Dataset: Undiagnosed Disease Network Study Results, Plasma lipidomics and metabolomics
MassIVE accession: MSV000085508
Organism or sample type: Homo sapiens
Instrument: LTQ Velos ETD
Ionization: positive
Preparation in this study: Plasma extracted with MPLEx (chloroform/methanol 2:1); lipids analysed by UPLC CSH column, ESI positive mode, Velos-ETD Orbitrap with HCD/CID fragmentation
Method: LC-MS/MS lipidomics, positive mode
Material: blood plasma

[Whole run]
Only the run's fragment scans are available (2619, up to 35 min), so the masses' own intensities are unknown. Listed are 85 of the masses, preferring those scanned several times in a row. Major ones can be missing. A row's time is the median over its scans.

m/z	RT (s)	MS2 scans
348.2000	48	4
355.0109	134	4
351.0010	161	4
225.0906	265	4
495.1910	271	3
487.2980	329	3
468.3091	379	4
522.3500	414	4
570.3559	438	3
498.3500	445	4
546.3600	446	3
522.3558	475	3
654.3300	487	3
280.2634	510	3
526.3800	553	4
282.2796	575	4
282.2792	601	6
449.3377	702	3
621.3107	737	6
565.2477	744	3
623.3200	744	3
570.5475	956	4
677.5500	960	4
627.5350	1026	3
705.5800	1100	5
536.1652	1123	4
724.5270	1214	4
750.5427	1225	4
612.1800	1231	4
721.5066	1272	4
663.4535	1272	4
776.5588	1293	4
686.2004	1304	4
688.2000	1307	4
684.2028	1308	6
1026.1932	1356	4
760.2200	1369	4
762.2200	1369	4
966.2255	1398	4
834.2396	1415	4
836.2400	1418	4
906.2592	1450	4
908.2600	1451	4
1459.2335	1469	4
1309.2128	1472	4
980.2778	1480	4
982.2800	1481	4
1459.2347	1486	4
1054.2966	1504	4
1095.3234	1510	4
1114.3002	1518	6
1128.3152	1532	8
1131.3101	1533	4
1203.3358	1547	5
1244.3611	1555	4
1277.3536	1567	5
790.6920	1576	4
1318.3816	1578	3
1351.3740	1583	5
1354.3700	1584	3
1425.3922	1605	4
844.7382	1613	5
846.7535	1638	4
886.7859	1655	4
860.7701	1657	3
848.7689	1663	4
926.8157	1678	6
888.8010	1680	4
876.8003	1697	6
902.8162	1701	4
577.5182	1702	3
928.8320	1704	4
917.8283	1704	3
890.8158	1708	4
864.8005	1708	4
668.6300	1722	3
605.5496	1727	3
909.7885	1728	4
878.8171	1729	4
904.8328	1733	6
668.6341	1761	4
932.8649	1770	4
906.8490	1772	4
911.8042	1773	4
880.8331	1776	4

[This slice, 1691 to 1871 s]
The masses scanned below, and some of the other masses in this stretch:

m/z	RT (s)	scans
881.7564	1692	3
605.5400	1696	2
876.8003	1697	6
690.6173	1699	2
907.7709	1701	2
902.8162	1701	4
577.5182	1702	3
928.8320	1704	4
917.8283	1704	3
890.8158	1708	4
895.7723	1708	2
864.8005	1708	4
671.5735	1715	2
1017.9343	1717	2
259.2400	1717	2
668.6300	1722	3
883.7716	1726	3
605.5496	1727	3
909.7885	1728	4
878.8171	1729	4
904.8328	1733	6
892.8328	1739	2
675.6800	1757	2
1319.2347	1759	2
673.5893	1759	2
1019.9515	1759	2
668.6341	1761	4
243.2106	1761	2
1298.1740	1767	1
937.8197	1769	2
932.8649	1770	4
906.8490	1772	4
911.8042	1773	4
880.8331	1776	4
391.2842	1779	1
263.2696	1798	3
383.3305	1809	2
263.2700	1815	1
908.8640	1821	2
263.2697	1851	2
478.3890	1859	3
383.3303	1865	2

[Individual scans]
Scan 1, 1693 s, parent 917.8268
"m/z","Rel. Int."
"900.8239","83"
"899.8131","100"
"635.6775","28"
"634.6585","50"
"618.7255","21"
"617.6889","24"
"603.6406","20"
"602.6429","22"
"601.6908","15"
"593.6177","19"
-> Best ion formula, uncertain: C57H109N2O6+. This scan alone may not settle the call.

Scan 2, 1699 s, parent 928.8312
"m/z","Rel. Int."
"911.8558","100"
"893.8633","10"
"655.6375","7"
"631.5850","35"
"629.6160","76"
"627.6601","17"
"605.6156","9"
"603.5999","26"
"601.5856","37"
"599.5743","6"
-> Ion formula C59H110NO6+; adduct and structure open. This scan alone may not settle the call.

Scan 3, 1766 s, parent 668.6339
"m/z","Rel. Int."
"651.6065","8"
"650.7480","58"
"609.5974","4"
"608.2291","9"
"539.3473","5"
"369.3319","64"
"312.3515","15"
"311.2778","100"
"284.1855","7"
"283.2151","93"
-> Best ion formula, uncertain: C45H82NO2+. This scan alone may not settle the call. Much of the strong signal is not assigned to this ion.

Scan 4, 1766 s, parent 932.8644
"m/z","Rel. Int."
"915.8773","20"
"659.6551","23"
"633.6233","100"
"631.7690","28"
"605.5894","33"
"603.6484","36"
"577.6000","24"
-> Best ion formula, uncertain: C59H114NO6+.

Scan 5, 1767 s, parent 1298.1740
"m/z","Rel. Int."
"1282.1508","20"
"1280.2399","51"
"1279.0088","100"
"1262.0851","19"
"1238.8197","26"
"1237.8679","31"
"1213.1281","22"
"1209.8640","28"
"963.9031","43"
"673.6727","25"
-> Best ion formula, uncertain: C90H153O4+. This ion alone may not settle the call.

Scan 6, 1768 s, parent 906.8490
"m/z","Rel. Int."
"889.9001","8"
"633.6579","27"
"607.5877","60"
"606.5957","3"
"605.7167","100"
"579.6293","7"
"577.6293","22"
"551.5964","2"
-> Best ion formula, uncertain: C57H112NO6+. This scan alone may not settle the call.
Peak assignments:
  577.6293 C40H81O+
  633.6579 C43H85O2+

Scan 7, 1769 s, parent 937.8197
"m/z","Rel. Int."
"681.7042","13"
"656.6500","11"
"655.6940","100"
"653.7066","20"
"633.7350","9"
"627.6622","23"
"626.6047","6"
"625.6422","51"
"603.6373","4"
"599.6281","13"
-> Ion formula C59H110NaO6+; adduct and structure open. This scan alone may not settle the call.

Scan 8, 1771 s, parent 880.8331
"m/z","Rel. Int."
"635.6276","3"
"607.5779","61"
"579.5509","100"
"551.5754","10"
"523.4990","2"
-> Ion formula C55H110NO6+; adduct and structure open. This scan alone may not settle the call.

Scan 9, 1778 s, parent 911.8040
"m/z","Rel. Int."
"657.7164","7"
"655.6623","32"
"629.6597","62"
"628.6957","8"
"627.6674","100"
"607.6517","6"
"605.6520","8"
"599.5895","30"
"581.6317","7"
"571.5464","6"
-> Ion formula C57H108NaO6+; adduct and structure open. This scan alone may not settle the call.

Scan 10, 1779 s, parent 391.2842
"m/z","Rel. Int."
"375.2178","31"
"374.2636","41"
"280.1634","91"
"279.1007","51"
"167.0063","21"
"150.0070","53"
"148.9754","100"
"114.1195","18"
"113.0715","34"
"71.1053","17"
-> Best ion formula, uncertain: C24H39O4+. This scan alone may not settle the call. Much of the strong signal is not assigned to this ion.

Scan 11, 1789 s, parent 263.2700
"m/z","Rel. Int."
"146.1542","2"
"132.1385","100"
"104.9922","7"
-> Best ion formula, uncertain: C14H35N2O2+.
Peak assignments:
  132.1385 C7H18NO+ (loss of C7H17NO)

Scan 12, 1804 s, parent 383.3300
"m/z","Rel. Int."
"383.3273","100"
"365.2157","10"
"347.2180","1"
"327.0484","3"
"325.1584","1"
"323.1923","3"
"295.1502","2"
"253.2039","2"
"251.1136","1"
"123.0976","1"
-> Formula: undetermined. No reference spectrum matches.

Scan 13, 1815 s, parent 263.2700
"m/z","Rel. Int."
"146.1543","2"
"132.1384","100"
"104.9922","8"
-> Best ion formula, uncertain: C14H35N2O2+.
Peak assignments:
  132.1384 C7H18NO+ (loss of C7H17NO)

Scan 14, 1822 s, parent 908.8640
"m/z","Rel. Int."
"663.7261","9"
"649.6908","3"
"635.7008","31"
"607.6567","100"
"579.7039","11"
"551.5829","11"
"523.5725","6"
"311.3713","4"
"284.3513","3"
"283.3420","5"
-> Ion formula C57H114NO6+; adduct and structure open. This scan alone may not settle the call.

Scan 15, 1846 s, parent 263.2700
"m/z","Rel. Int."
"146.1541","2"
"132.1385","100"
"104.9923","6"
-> Best ion formula, uncertain: C14H35N2O2+.
Peak assignments:
  132.1385 C7H18NO+ (loss of C7H17NO)

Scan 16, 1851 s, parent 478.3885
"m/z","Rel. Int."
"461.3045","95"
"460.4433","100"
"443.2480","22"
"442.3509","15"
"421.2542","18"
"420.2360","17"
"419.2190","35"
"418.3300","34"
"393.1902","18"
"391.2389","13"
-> Best ion formula, uncertain: C29H52NO4+.

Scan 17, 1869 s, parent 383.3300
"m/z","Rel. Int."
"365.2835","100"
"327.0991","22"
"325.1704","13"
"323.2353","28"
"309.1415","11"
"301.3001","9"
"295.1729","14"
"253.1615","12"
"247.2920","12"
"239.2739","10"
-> Best ion formula, uncertain: C27H43O+. This scan alone may not settle the call.

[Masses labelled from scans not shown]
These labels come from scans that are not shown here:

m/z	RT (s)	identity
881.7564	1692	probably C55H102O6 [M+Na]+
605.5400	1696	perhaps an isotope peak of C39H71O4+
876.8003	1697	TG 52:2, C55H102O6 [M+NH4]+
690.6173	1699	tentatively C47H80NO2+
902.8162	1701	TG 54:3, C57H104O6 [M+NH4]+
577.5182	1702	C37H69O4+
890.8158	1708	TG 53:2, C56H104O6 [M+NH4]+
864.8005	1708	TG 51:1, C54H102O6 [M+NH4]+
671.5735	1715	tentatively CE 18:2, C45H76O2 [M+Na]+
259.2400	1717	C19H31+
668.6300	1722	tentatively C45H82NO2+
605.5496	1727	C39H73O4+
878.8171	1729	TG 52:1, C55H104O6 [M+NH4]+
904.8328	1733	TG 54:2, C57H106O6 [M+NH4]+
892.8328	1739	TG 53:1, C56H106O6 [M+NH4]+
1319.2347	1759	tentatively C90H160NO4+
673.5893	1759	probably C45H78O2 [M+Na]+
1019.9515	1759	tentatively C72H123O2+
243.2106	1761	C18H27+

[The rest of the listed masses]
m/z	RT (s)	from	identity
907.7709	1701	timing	probably [M+Na]+ of the molecule that gives 902.8162 (TG 54:3)
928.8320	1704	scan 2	probably C59H110NO6+
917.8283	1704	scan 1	tentatively C57H109N2O6+
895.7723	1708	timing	probably [M+Na]+ of the molecule that gives 890.8158 (TG 53:2)
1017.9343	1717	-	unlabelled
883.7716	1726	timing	probably [M+Na]+ of the molecule that gives 878.8171 (TG 52:1)
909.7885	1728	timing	probably [M+Na]+ of the molecule that gives 904.8328 (TG 54:2)
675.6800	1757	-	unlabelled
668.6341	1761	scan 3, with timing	probably [M+NH4]+ of the molecule that gives 673.5893 (C45H78O2)
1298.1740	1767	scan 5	tentatively C90H153O4+
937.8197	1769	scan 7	probably C59H110NaO6+
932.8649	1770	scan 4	tentatively C59H114NO6+
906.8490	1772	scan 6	tentatively C57H112NO6+
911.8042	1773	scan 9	probably C57H108NaO6+
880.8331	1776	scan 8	probably C55H110NO6+
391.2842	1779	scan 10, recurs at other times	tentatively C24H39O4+ (the spectrum may be mixed) (perhaps background, or a peak's tail)
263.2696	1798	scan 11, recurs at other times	tentatively C14H35N2O2+ (perhaps background, or a peak's tail)
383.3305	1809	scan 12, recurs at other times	unlabelled (perhaps background, or a peak's tail)
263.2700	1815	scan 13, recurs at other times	tentatively C14H35N2O2+ (perhaps background, or a peak's tail)
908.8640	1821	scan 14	probably C57H114NO6+
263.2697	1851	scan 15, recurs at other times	tentatively C14H35N2O2+ (perhaps background, or a peak's tail)
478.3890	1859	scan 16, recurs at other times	tentatively C29H52NO4+ (perhaps background, or a peak's tail)
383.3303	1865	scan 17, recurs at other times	tentatively C27H43O+ (perhaps background, or a peak's tail)

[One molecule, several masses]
- At 1701 s, 2 masses probably come from one molecule, TG 54:3 (C57H104O6): 902.8162 [M+NH4]+ and 907.7709 [M+Na]+.
- At 1708 s, 2 masses probably come from one molecule, TG 53:2 (C56H104O6): 890.8158 [M+NH4]+ and 895.7723 [M+Na]+.
- At 1729 s, 2 masses probably come from one molecule, TG 52:1 (C55H104O6): 878.8171 [M+NH4]+ and 883.7716 [M+Na]+.
- At 1733 s, 2 masses probably come from one molecule, TG 54:2 (C57H106O6): 904.8328 [M+NH4]+ and 909.7885 [M+Na]+.
- At 1759 s, 2 masses probably come from one molecule, C45H78O2: 673.5893 [M+Na]+ and 668.6341 [M+NH4]+.